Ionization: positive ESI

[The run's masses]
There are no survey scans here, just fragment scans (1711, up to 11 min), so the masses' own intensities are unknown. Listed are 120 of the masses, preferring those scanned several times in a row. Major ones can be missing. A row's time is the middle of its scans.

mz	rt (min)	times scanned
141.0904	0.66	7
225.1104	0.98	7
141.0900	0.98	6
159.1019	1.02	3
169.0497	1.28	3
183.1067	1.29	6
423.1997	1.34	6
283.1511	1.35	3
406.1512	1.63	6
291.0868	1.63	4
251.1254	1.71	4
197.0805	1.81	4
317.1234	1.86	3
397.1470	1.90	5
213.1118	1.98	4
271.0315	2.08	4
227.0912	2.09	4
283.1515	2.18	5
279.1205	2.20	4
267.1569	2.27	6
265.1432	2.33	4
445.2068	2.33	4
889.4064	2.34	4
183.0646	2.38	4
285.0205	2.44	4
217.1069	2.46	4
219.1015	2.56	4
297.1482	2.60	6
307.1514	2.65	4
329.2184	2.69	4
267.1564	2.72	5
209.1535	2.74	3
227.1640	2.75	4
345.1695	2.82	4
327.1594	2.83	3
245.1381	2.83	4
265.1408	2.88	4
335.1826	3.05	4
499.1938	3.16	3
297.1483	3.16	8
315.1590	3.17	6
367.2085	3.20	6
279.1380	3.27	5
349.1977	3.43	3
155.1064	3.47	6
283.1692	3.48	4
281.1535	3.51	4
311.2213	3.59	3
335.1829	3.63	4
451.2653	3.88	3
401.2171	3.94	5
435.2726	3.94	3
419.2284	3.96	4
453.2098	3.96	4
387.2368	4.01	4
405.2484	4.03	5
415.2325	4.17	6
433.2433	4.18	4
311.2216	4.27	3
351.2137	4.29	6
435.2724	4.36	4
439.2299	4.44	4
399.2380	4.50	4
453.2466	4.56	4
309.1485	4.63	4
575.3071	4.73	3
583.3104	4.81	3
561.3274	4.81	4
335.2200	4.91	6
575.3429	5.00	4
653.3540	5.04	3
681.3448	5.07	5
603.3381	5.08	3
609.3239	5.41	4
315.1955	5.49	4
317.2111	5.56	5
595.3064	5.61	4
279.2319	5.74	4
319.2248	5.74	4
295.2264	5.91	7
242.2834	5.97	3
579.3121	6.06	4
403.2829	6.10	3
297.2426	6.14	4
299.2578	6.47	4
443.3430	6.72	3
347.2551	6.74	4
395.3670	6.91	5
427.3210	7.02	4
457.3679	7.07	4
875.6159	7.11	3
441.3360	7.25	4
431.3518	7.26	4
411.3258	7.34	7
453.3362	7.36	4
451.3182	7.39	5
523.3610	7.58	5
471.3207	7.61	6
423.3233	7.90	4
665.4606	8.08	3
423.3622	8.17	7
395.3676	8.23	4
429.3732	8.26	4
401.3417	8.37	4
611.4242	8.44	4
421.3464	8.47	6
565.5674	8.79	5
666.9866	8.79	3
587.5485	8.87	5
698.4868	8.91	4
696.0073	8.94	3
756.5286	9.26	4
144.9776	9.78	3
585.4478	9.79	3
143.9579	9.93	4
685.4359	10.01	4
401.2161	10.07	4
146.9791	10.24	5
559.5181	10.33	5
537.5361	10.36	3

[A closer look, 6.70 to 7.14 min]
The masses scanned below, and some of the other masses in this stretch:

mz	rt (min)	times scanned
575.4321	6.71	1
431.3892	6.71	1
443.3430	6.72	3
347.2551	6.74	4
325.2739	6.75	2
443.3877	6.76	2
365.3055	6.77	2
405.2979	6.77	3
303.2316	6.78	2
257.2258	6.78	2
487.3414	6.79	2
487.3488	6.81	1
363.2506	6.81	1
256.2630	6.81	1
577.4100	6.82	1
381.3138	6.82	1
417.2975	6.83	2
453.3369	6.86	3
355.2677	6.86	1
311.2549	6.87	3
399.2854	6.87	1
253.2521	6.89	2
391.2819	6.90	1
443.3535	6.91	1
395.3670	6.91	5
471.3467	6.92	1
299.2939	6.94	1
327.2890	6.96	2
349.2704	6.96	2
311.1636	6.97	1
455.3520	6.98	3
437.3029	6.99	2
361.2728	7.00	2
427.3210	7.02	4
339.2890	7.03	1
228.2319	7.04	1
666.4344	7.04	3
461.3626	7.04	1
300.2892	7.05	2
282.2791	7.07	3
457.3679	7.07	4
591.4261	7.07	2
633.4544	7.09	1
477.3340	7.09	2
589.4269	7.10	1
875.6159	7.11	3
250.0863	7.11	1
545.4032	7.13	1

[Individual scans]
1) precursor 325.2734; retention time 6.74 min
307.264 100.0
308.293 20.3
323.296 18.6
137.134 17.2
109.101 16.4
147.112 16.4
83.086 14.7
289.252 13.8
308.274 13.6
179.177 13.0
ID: The ion is C20H37O3+. (p = 0.98).
Peak assignments:
  83.086 C6H11+
  109.101 C8H13+
  289.252 C20H33O+ (2 H2O lost)
  307.264 C20H35O2+ (H2O lost)

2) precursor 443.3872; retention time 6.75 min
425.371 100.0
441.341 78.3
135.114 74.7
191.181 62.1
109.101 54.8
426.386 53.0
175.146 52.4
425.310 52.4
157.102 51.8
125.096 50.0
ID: The ion is C30H51O2+.

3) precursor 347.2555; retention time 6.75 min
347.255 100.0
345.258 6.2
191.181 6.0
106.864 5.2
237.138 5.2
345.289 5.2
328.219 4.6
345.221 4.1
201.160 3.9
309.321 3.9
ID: The ion is C20H36NaO3+. This ion alone may not settle the call.

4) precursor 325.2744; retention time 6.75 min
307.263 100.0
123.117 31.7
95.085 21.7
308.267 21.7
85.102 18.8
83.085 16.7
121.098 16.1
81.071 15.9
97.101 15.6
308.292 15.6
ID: The ion is C20H37O3+. (p = 0.95).
Peak assignments:
  83.085 C6H11+
  85.102 C6H13+
  95.085 C7H11+
  97.101 C7H13+
  123.117 C9H15+
  307.263 C20H35O2+ (H2O lost)

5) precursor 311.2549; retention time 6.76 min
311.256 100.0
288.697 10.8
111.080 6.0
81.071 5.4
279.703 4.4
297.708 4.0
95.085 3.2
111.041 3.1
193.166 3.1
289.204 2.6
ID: The ion is C17H36NaO3+. This ion alone may not settle the call.

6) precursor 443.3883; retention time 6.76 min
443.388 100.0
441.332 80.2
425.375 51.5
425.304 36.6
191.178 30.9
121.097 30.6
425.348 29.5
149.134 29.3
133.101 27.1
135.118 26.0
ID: The ion is C30H51O2+.

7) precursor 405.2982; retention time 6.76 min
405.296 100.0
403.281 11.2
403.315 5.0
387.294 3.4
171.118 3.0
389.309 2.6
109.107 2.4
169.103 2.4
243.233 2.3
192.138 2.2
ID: Not annotated.

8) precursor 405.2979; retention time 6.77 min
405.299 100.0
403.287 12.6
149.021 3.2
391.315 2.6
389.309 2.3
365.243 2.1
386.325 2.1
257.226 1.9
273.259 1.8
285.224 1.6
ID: Unknown.

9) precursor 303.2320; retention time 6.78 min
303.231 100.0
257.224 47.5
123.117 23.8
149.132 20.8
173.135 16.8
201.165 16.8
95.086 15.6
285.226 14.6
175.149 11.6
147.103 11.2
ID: The ion is C20H31O2+.

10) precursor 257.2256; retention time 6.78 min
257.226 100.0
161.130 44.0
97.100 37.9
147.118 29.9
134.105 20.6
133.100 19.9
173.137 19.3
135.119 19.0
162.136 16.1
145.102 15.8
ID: The ion is C19H29+. This scan alone may not settle the call.

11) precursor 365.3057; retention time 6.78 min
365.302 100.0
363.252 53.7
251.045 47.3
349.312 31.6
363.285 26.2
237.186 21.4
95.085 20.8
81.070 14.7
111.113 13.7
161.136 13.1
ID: Low-mass fragments fit 81.070 C6H9+.

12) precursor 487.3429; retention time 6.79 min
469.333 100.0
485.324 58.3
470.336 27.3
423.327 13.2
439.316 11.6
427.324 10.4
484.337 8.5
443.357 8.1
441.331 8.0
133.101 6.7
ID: Best ion formula, uncertain: C30H47O5+. This scan alone may not settle the call.

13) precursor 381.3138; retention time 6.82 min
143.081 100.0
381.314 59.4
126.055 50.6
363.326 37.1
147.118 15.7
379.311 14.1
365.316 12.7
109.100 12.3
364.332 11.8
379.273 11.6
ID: Low-mass fragments fit 143.081 C6H11N2O2+, 126.055 C6H8NO2+.

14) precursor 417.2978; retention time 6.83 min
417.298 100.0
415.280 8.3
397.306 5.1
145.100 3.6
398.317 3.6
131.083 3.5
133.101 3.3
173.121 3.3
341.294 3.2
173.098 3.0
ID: Best ion formula, uncertain: C24H42NaO4+.

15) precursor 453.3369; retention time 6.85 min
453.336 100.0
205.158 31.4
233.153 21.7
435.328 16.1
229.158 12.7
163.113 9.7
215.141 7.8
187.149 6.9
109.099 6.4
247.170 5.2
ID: The ion is C30H45O3+. (p = 0.97).
Peak assignments:
  205.158 C14H21O+
  229.158 C16H21O+
  233.153 C15H21O2+
  453.336 C30H45O3+ (precursor)
Ranked candidates for C30H44O3 [M+H]+:
  Melliferone, CC1(C)CCC23CCC4(C)C5(C)CCC6C(C)(C)C(=O)CCC6(C)C5C=CC4(OC2=O)C3C1: 18%
  something else: 82%

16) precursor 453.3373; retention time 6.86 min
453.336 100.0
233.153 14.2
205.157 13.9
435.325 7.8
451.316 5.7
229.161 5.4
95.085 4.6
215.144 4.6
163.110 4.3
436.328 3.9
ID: Best ion formula, uncertain: C30H45O3+.

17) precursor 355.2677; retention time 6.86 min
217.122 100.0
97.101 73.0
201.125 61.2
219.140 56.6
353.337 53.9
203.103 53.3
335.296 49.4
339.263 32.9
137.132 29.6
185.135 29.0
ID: Low-mass fragments fit 137.132 C10H17+, 97.101 C7H13+.

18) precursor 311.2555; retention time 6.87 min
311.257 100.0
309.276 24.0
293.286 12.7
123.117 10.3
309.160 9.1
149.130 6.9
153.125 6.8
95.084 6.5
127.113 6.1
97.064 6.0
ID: Best ion formula, uncertain: C17H36NaO3+. This ion alone may not settle the call.

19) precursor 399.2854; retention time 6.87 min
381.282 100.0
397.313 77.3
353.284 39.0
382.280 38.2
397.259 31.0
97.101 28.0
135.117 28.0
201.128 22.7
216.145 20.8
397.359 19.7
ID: Low-mass fragments fit 97.101 C7H13+.

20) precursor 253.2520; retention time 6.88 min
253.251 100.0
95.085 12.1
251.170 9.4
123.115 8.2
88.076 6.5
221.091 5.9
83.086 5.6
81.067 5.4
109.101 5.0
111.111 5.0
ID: Best ion formula, uncertain: C17H33O+.

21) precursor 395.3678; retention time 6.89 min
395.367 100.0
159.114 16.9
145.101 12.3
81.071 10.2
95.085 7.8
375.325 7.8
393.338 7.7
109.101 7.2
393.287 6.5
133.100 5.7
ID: Best ion formula, uncertain: C29H47+.

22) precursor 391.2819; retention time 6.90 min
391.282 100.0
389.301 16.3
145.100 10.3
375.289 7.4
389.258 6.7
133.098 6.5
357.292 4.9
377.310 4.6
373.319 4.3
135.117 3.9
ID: Low-mass fragments fit 135.117 C10H15+.

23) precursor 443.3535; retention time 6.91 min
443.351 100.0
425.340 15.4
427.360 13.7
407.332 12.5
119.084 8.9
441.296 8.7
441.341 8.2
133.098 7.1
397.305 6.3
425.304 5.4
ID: Best ion formula, uncertain: C29H47O3+.

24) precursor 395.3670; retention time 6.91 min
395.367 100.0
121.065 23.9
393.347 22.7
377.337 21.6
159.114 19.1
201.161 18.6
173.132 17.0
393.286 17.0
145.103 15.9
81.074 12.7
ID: Best ion formula, uncertain: C29H47+. This scan alone may not settle the call.

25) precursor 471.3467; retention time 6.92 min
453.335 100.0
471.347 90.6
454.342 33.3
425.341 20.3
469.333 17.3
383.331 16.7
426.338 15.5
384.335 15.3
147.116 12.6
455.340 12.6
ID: The ion is C30H47O4+. (p = 1.00).
Peak assignments:
  383.331 C27H43O+ (C3H4O3 lost)
  425.341 C29H45O2+ (CH2O2 lost)
  453.335 C30H45O3+ (H2O lost)
  454.342 C30H46O3+•
  471.347 C30H47O4+ (precursor)
Ranked candidates for C30H46O4 [M+H]+:
  enoxolone, CC1(C(=O)O)CCC2(C)CCC3(C)C(=CC(=O)C4C5(C)CCC(O)C(C)(C)C5CCC43C)C2C1: 10%
  Gypsogenin, CC1(C)CCC2(C(=O)O)CCC3(C)C(=CCC4C5(C)CCC(O)C(C)(C=O)C5CCC43C)C2C1: 5%
  something else: 85%

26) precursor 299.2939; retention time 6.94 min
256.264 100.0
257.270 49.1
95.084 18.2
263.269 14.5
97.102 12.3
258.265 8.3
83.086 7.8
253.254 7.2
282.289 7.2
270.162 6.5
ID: Best ion formula, uncertain: C19H39O2+. This spectrum alone may not be enough to confirm it. Much of the strong signal is not assigned to this ion.

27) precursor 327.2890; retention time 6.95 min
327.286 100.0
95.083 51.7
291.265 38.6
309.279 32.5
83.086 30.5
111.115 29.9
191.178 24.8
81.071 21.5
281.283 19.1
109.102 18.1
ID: Mass differences fit CH2O2 to 281.283. Low-mass fragments fit 83.086 C6H11+.

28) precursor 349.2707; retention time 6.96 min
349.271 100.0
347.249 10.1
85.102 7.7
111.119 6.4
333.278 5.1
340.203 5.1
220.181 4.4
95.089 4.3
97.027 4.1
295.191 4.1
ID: The ion is C20H38NaO3+. This ion alone may not settle the call.

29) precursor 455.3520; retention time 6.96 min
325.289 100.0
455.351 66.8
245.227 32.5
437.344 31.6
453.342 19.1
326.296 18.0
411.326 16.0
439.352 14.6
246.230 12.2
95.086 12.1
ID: Ion C30H47O3+, likely [M+H]+ of C30H46O3; structure open. (p = 0.78).
Peak assignments:
  95.086 C7H11+
  245.227 C18H29+
  325.289 C24H37+
  411.326 C28H43O2+ (C2H4O lost)
  455.351 C30H47O3+ (precursor)

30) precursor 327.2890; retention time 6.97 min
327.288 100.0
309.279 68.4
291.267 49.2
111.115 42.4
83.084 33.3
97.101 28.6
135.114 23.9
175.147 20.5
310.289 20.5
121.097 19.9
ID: The ion is C20H39O3+.

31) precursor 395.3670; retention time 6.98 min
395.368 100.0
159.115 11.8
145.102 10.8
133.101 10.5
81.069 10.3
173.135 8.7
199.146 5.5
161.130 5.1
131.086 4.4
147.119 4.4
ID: The ion is C29H47+. This scan alone may not settle the call.

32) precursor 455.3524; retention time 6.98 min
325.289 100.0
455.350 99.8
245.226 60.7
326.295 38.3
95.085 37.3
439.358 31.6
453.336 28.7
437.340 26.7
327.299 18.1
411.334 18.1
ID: The ion is C30H47O3+. (p = 1.00).
Peak assignments:
  95.085 C7H11+
  245.226 C18H29+
  325.289 C24H37+
  326.295 C24H38+•
  437.340 C30H45O2+ (H2O lost)
  455.350 C30H47O3+ (precursor)
Ranked candidates for C30H46O3 [M+H]+:
  Moronic acid, CC1(C)C=C2C3CCC4C5(C)CCC(=O)C(C)(C)C5CCC4(C)C3(C)CCC2(C(=O)O)CC1: 7%
  oleanonic acid, CC1(C)CCC2(C(=O)O)CCC3(C)C(=CCC4C5(C)CCC(=O)C(C)(C)C5CCC43C)C2C1: 4%
  fatsicarpain D, CC1(C)CCC2(C(=O)O)CCC3(C)C(=CC=C4C5(C)CCC(O)C(C)(C)C5CCC43C)C2C1: 3%
  something else: 86%

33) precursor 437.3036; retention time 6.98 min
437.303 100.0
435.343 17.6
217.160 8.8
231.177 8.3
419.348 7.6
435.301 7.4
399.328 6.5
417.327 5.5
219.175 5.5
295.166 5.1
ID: Best ion formula, uncertain: C29H41O3+. Possibly formed in the source.

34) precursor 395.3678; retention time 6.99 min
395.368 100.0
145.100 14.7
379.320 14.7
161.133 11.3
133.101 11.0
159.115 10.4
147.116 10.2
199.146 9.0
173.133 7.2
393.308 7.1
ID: The ion is C29H47+. This scan alone may not settle the call.

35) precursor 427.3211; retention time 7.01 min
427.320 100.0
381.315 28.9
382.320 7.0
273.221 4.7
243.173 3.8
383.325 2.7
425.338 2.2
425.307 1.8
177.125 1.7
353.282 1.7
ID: The ion is C28H43O3+. (p = 0.94).
Peak assignments:
  243.173 C17H23O+
  273.221 C19H29O+
  353.282 C25H37O+ (C3H6O2 lost)
  381.315 C27H41O+ (CH2O2 lost)
  427.320 C28H43O3+ (precursor)

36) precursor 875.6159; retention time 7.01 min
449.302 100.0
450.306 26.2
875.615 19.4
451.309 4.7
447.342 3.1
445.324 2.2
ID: Best ion formula, uncertain: C56H84NaO6+. (p = 0.82) Likely class: Steroids and steroid derivatives.

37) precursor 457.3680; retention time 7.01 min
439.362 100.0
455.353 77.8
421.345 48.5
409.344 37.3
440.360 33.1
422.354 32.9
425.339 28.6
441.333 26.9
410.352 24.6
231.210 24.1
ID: The ion is C30H49O3+.

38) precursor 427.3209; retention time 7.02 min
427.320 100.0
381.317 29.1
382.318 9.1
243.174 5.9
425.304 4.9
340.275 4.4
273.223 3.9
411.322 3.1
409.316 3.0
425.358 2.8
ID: Best ion formula, uncertain: C28H43O3+.

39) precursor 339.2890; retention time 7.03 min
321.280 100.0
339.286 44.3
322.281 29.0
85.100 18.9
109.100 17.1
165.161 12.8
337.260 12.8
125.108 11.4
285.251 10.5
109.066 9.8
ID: The ion is C21H39O3+.

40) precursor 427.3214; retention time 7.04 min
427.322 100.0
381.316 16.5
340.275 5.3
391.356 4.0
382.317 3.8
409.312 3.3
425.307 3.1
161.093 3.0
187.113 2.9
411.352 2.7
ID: The ion is C28H43O3+.

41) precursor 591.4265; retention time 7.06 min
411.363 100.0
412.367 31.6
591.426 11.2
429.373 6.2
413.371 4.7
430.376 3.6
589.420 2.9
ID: Ion C35H59O7+, likely [M+H]+ of C35H58O7; structure open. (p = 0.95).
Peak assignments:
  411.363 C29H47O+
  429.373 C29H49O2+
Ranked candidates for C35H58O7 [M+H]+:
  CCC(CCC(C)C1CCC2C3C(=O)C=C4CC(OC5OC(CO)C(O)C(O)C5O)CCC4(C)C3CCC12C)C(C)C: 47%
  something else: 53%

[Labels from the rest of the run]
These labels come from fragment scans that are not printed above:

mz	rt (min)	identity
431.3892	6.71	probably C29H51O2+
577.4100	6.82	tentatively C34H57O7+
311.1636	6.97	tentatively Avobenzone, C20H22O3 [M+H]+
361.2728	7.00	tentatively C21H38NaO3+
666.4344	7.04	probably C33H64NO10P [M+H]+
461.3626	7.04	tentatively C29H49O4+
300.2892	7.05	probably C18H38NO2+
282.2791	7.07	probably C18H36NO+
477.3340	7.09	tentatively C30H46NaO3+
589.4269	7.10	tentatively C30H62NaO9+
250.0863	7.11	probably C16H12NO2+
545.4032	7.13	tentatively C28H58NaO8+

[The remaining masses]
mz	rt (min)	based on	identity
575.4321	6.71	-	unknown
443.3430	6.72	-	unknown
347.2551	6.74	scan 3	probably C20H36NaO3+
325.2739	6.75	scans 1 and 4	C20H37O3+
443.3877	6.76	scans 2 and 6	probably C30H51O2+
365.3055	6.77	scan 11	unknown
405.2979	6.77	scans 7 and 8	unknown
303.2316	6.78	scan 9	probably C20H31O2+
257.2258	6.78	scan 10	probably C19H29+
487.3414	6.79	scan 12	tentatively C30H47O5+
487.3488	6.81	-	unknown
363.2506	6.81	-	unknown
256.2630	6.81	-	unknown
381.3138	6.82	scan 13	unknown
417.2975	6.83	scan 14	tentatively C24H42NaO4+
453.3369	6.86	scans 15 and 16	C30H45O3+
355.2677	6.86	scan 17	unknown
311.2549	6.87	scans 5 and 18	probably C17H36NaO3+
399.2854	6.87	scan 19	unknown
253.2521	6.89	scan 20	tentatively C17H33O+
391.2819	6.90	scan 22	unknown
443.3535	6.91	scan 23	tentatively C29H47O3+
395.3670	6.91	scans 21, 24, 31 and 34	tentatively C29H47+
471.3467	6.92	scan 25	C30H47O4+
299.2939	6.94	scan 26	tentatively C19H39O2+ (the spectrum may be mixed)
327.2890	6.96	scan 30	probably C20H39O3+
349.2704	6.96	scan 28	probably C20H38NaO3+
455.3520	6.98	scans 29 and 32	probably C30H46O3 [M+H]+
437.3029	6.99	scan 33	tentatively C29H41O3+
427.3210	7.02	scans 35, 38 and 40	C28H43O3+
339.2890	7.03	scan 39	probably C21H39O3+
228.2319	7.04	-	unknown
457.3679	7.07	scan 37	probably C30H49O3+
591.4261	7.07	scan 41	probably C35H58O7 [M+H]+
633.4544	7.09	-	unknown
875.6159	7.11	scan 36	tentatively C56H84NaO6+